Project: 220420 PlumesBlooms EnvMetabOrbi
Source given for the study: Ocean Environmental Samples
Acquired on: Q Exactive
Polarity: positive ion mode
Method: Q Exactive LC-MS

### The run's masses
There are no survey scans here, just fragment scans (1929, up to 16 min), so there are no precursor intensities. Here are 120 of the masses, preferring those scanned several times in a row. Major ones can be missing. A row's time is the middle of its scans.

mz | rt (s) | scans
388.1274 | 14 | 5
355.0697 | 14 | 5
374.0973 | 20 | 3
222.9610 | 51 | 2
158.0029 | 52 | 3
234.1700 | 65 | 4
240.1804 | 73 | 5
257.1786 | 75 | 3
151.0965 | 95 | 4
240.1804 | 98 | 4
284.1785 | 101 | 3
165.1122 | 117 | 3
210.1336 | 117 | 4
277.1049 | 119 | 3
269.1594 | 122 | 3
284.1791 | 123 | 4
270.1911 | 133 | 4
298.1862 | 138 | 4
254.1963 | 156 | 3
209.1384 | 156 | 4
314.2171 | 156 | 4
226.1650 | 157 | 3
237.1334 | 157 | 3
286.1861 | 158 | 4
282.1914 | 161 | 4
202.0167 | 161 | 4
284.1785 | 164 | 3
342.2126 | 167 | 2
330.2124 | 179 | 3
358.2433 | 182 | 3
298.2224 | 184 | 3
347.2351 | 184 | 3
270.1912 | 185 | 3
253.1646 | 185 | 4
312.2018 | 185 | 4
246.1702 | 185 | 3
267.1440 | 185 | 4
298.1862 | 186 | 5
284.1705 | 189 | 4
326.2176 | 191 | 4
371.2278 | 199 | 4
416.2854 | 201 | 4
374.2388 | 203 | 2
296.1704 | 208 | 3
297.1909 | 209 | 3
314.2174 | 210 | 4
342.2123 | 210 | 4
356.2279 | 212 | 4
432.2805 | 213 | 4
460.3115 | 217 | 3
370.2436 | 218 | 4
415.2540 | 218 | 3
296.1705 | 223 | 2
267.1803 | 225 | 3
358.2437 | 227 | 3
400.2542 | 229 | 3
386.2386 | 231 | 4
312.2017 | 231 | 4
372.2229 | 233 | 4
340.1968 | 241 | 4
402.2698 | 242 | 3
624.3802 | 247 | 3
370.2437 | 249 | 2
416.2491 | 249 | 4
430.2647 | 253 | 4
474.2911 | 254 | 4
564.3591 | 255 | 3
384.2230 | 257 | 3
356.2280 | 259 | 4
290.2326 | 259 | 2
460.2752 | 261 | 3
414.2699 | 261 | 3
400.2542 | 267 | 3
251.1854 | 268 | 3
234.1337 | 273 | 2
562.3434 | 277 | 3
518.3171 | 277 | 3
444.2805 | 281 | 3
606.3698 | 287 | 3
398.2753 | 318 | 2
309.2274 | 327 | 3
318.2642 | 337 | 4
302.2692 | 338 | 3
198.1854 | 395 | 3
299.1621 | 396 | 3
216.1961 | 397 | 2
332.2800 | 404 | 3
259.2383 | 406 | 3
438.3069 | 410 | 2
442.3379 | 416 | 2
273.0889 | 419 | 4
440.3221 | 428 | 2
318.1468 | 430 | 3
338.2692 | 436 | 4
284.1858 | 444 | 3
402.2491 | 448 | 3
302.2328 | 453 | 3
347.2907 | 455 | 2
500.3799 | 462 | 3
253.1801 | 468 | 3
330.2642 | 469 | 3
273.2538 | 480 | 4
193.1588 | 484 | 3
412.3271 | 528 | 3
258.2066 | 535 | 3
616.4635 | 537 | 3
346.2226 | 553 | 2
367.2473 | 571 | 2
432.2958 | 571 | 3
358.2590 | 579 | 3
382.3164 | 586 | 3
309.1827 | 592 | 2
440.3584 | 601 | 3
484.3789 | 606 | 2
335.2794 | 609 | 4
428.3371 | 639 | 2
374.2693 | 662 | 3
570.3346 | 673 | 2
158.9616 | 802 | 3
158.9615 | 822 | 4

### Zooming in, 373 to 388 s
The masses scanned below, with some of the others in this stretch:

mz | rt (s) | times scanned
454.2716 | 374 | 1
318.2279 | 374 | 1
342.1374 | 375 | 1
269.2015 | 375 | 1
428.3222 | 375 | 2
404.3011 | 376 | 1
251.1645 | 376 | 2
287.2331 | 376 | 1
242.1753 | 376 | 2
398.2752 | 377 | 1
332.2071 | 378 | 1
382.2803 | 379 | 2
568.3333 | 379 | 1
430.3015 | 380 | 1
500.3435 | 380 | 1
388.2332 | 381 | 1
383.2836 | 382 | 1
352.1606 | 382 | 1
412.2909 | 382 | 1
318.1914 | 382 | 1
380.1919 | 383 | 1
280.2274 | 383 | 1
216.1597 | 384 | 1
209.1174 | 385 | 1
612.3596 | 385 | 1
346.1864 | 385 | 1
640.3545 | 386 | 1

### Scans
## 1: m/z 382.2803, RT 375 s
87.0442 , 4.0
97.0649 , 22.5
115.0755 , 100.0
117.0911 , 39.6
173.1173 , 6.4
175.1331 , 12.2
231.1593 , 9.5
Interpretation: Likely formula C18H36O7 ([M+NH4]+, ion C18H40NO7+). (p = 0.99). Class: Organooxygen compounds.
Peak assignments:
  87.0442 C4H7O2+
  97.0649 C6H9O+
  115.0755 C6H11O2+
  117.0911 C6H13O2+
  173.1173 C9H17O3+
  175.1331 C9H19O3+
Chance of each structure for C18H36O7 [M+NH4]+:
  CC(O)COC(C)COC(C)COC(C)COC(C)COCC1CO1 (in silico) (0.07)
  CC(O)COC(C)COCC(C)OCC(C)OCC1COC(C)(C)O1 (0.04)
  CC(=O)COCC(C)OCC(C)OCC(C)OCC(C)OCC(C)O (in silico) (0.03)
  none of these (0.86)

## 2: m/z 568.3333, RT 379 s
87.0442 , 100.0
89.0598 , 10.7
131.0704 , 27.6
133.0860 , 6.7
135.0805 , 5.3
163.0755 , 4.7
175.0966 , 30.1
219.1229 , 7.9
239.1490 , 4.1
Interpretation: Tentative composition C26H50NO12+. (p = 0.68).
Peak assignments:
  87.0442 C4H7O2+
  89.0598 C4H9O2+
  131.0704 C6H11O3+
  135.0805 C9H11O+
  163.0755 C10H11O2+
  175.0966 C8H15O4+
  219.1229 C10H19O5+
  239.1490 C10H23O6+

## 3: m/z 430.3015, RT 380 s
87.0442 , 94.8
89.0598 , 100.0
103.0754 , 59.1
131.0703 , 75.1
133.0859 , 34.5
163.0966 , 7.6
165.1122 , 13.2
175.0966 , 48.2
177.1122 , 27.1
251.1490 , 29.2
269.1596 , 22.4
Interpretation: Likely formula C19H40O9 ([M+NH4]+, ion C19H44NO9+). (p = 0.90). Class: Organooxygen compounds.
Peak assignments:
  87.0442 C4H7O2+
  89.0598 C4H9O2+
  103.0754 C5H11O2+
  131.0703 C6H11O3+
  163.0966 C7H15O4+
  165.1122 C7H17O4+
  175.0966 C8H15O4+
  177.1122 C8H17O4+
  269.1596 C11H25O7+ (loss of C8H19NO2)
Chance of each structure for C19H40O9 [M+NH4]+:
  CC(CO)OCC(C)OCC(C)OCCOCCOCCOCCOCCO (in silico) (0.15)
  CCCOCCOCCOCCOCCOCCOCCOCCOCCO (0.07)
  CC(C)OCCOCCOCCOCCOCCOCCOCCOCCO (0.04)
  CC(O)COC(C)COC(C)COCCOCCOCCOCCOCCO (in silico) (0.03)
  none of these (0.71)

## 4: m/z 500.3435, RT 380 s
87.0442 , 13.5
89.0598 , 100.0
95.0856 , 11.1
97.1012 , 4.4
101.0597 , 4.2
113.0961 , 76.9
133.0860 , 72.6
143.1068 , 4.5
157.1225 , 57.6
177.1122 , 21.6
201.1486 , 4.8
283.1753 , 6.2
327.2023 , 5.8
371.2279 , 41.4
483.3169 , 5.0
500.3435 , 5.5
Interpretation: Tentative composition C23H50NO10+. (p = 0.51).
Peak assignments:
  87.0442 C4H7O2+
  89.0598 C4H9O2+
  95.0856 C7H11+
  97.1012 C7H13+
  101.0597 C5H9O2+
  113.0961 C7H13O+
  143.1068 C8H15O2+
  157.1225 C9H17O2+
  177.1122 C8H17O4+
  201.1486 C11H21O3+
  283.1753 C12H27O7+
  327.2023 C14H31O8+ (loss of C9H19NO2)
  371.2279 C16H35O9+ (loss of C7H15NO)
  483.3169 C23H47O10+ (loss of NH3)
  500.3435 precursor

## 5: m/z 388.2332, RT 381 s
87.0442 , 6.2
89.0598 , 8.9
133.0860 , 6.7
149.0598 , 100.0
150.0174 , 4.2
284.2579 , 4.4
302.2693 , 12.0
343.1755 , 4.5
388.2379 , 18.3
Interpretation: Tentative composition C19H34NO7+. The call may need more than this one scan. (p = 0.63).
Peak assignments:
  87.0442 C4H7O2+
  89.0598 C4H9O2+
  149.0598 C9H9O2+
  343.1755 C17H27O7+ (loss of C2H7N)
  388.2379 precursor

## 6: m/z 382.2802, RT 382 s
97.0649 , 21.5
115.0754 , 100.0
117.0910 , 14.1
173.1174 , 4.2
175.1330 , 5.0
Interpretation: Likely formula C18H36O7 ([M+NH4]+, ion C18H40NO7+). (p = 0.99). Class: Organooxygen compounds.
Peak assignments:
  97.0649 C6H9O+
  115.0754 C6H11O2+
  117.0910 C6H13O2+
  173.1174 C9H17O3+
  175.1330 C9H19O3+
Chance of each structure for C18H36O7 [M+NH4]+:
  CC(O)COC(C)COC(C)COC(C)COC(C)COCC1CO1 (in silico) (0.07)
  CC(O)COC(C)COCC(C)OCC(C)OCC1COC(C)(C)O1 (0.04)
  CC(=O)COCC(C)OCC(C)OCC(C)OCC(C)OCC(C)O (in silico) (0.03)
  none of these (0.86)

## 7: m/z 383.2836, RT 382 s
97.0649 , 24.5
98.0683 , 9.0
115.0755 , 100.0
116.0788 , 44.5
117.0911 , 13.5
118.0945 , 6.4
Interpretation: Likely formula C18H36O7 ([M+NH4]+, ion C18H40NO7+). What was isolated is the M+1 isotope of that ion. (p = 0.75)

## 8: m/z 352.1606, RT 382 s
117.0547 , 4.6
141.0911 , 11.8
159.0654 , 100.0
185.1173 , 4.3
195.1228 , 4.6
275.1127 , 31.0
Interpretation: Composition C14H26NO9+; not identified further. (p = 1.00).
Peak assignments:
  117.0547 C5H9O3+
  141.0911 C8H13O2+
  159.0654 C7H11O4+ (loss of C7H15NO5)
  185.1173 C10H17O3+ (loss of C4H9NO6)
  195.1228 C8H19O5+ (loss of C6H7NO4)
  275.1127 C12H19O7+ (loss of C2H7NO2)

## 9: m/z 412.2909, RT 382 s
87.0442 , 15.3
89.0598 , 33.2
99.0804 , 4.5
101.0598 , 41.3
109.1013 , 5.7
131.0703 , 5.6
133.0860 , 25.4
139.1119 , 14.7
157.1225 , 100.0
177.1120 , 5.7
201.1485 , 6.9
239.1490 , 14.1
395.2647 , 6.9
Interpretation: Likely formula C19H38O8 ([M+NH4]+, ion C19H42NO8+). (p = 0.99).
Peak assignments:
  87.0442 C4H7O2+
  89.0598 C4H9O2+
  99.0804 C6H11O+
  101.0598 C5H9O2+
  109.1013 C8H13+
  131.0703 C6H11O3+
  139.1119 C9H15O+
  157.1225 C9H17O2+
  177.1120 C8H17O4+
  201.1485 C11H21O3+
  239.1490 C10H23O6+ (loss of C9H19NO2)
  395.2647 C19H39O8+ (loss of NH3)

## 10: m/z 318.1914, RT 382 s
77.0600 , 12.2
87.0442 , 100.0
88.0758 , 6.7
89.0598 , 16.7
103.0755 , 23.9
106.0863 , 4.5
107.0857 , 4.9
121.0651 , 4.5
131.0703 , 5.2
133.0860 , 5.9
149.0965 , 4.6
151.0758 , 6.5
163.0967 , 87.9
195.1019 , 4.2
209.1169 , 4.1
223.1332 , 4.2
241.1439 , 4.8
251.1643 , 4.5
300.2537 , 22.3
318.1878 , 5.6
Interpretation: Tentative composition C15H28NO6+. (p = 0.59).
Peak assignments:
  77.0600 C3H9O2+
  87.0442 C4H7O2+
  88.0758 C4H10NO+
  89.0598 C4H9O2+
  103.0755 C5H11O2+
  106.0863 C4H12NO2+
  107.0857 C8H11+
  121.0651 C8H9O+
  131.0703 C6H11O3+ (loss of C9H17NO3)
  149.0965 C10H13O+
  151.0758 C9H11O2+
  163.0967 C7H15O4+ (loss of C8H13NO2)
  209.1169 C12H17O3+
  223.1332 C13H19O3+
  241.1439 C13H21O4+ (loss of C2H7NO2)
  318.1878 precursor

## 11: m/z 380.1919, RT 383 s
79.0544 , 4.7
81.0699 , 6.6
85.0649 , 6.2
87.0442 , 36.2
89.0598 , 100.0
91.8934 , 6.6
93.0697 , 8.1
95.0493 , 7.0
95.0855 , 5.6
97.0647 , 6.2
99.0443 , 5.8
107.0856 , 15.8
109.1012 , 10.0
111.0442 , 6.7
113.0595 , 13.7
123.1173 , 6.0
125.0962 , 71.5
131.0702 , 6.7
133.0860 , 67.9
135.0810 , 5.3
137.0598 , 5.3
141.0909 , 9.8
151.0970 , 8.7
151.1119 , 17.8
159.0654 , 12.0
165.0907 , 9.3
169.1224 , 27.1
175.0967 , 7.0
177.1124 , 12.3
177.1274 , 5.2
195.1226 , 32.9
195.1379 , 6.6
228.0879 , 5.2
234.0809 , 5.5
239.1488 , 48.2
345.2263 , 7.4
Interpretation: Losses from the precursor: C8H13NO5 to 177.1124. Candidate ion formulas, none certain: C16H30NO9+ 0.89. The first would be C16H26O9 as [M+NH4]+. Assuming C16H30NO9+: assigned product ions: 239.1488 C10H23O6+, 195.1379 C12H19O2+, 195.1226 C8H19O5+, 177.1274 C12H17O+, 177.1124 C8H17O4+, 175.0967 C8H15O4+, 169.1224 C10H17O2+, 165.0907 C10H13O2+, 159.0654 C7H11O4+, 151.1119 C10H15O+, 151.0970 C6H15O4+, 141.0909 C8H13O2+, 137.0598 C8H9O2+, 135.0810 C9H11O+, 131.0702 C6H11O3+, 125.0962 C8H13O+, 123.1173 C9H15+, 113.0595 C6H9O2+, 111.0442 C6H7O2+, 109.1012 C8H13+, 107.0856 C8H11+, 99.0443 C5H7O2+, 97.0647 C6H9O+, 95.0855 C7H11+, 95.0493 C6H7O+, 93.0697 C7H9+, 89.0598 C4H9O2+, 87.0442 C4H7O2+, 85.0649 C5H9O+, 81.0699 C6H9+, 79.0544 C6H7+.

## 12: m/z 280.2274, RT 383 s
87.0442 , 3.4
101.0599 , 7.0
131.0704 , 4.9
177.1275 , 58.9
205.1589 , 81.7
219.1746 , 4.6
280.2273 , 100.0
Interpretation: Composition C17H30NO2+; not identified further. (p = 0.94).
Peak assignments:
  87.0442 C4H7O2+ (loss of C13H23N)
  101.0599 C5H9O2+ (loss of C12H21N)
  177.1275 C12H17O+ (loss of C5H13NO)
  205.1589 C14H21O+ (loss of C3H9NO)
  219.1746 C15H23O+ (loss of C2H7NO)
  280.2273 precursor

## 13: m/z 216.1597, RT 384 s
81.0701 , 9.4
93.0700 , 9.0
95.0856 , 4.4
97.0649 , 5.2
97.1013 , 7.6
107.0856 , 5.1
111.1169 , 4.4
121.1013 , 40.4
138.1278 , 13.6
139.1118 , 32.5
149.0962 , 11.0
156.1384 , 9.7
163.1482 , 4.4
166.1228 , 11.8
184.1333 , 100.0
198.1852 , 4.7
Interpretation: Likely formula C11H21NO3 ([M+H]+, ion C11H22NO3+). (p = 1.00). Class: Fatty Acyls.
Peak assignments:
  81.0701 C6H9+ (loss of C5H13NO3)
  93.0700 C7H9+
  95.0856 C7H11+ (loss of C4H11NO3)
  97.0649 C6H9O+ (loss of C5H13NO2)
  97.1013 C7H13+ (loss of C4H9NO3)
  107.0856 C8H11+
  111.1169 C8H15+ (loss of C3H7NO3)
  121.1013 C9H13+
  138.1278 C9H16N+ (loss of C2H6O3)
  139.1118 C9H15O+ (loss of C2H7NO2)
  149.0962 C10H13O+
  156.1384 C9H18NO+ (loss of C2H4O2)
  166.1228 C10H16NO+
  184.1333 C10H18NO2+ (loss of CH4O)

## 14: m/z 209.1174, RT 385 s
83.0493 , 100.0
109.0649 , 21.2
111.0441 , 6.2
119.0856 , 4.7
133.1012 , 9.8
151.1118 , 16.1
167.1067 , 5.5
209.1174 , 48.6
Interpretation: Composition C12H17O3+; not identified further. (p = 0.99).
Peak assignments:
  83.0493 C5H7O+ (loss of C7H10O2)
  109.0649 C7H9O+ (loss of C5H8O2)
  111.0441 C6H7O2+ (loss of C6H10O)
  119.0856 C9H11+ (loss of C3H6O3)
  151.1118 C10H15O+ (loss of C2H2O2)
  167.1067 C10H15O2+ (loss of C2H2O)
  209.1174 precursor

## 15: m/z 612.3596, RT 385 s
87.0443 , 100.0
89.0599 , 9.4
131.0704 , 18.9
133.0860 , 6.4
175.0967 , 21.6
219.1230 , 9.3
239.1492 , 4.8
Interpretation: Tentative composition C28H54NO13+. (p = 0.70).
Peak assignments:
  87.0443 C4H7O2+
  89.0599 C4H9O2+
  131.0704 C6H11O3+
  175.0967 C8H15O4+
  219.1230 C10H19O5+
  239.1492 C10H23O6+

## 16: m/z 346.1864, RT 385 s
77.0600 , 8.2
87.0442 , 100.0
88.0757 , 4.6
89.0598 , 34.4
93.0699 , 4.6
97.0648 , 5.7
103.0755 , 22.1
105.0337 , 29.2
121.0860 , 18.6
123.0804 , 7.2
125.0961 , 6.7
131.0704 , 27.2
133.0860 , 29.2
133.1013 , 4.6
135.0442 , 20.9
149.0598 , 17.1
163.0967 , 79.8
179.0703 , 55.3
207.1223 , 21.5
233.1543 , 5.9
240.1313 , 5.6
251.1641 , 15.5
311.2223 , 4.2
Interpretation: Likely formula C16H24O7 ([M+NH4]+, ion C16H28NO7+). (p = 0.93).
Peak assignments:
  77.0600 C3H9O2+
  87.0442 C4H7O2+
  89.0598 C4H9O2+
  93.0699 C7H9+
  97.0648 C6H9O+
  103.0755 C5H11O2+
  105.0337 C7H5O+
  121.0860 C5H13O3+
  123.0804 C8H11O+
  125.0961 C8H13O+
  131.0704 C6H11O3+
  135.0442 C8H7O2+
  149.0598 C9H9O2+
  163.0967 C7H15O4+ (loss of C9H13NO3)
  179.0703 C10H11O3+
  207.1223 C9H19O5+ (loss of C7H9NO2)
  233.1543 C15H21O2+
  251.1641 C15H23O3+ (loss of CH5NO4)

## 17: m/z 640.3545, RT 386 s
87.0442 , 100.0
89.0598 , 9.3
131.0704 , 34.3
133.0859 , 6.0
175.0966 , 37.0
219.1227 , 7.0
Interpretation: Candidate ion formulas, none certain: C29H54NO14+ 0.86. The first would be C29H50O14 as [M+NH4]+. Assuming C29H54NO14+: fragments: 219.1227 C10H19O5+, 175.0966 C8H15O4+, 131.0704 C6H11O3+, 89.0598 C4H9O2+, 87.0442 C4H7O2+.

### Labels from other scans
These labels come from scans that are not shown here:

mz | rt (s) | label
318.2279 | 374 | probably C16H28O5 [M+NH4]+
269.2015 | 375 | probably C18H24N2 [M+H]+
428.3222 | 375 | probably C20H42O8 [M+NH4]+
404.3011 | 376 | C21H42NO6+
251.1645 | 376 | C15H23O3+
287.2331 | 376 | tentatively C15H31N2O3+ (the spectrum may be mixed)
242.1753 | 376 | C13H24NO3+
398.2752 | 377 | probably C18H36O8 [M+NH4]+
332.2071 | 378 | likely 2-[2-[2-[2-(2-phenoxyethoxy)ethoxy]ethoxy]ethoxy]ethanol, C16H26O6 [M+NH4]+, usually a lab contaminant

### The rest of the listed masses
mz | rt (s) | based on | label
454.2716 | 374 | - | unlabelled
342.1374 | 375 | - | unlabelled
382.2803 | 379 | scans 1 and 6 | probably C18H36O7 [M+NH4]+
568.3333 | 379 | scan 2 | tentatively C26H50NO12+
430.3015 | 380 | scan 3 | probably C19H40O9 [M+NH4]+
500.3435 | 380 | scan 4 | tentatively C23H50NO10+, in a PEG-type series, so probably a contaminant
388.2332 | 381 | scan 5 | tentatively C19H34NO7+
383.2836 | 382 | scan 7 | perhaps an isotope peak of C18H40NO7+
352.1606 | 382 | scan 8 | C14H26NO9+
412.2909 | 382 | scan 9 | probably C19H38O8 [M+NH4]+, in a PEG-type series, so probably a contaminant
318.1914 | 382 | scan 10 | tentatively C15H28NO6+, in a PEG-type series, so probably a contaminant
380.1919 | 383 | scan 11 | unlabelled
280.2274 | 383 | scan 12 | C17H30NO2+
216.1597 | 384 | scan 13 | probably C11H21NO3 [M+H]+
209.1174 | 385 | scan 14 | C12H17O3+
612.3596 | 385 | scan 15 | tentatively C28H54NO13+
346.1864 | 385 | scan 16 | probably C16H24O7 [M+NH4]+, in a PEG-type series, so probably a contaminant
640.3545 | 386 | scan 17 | unlabelled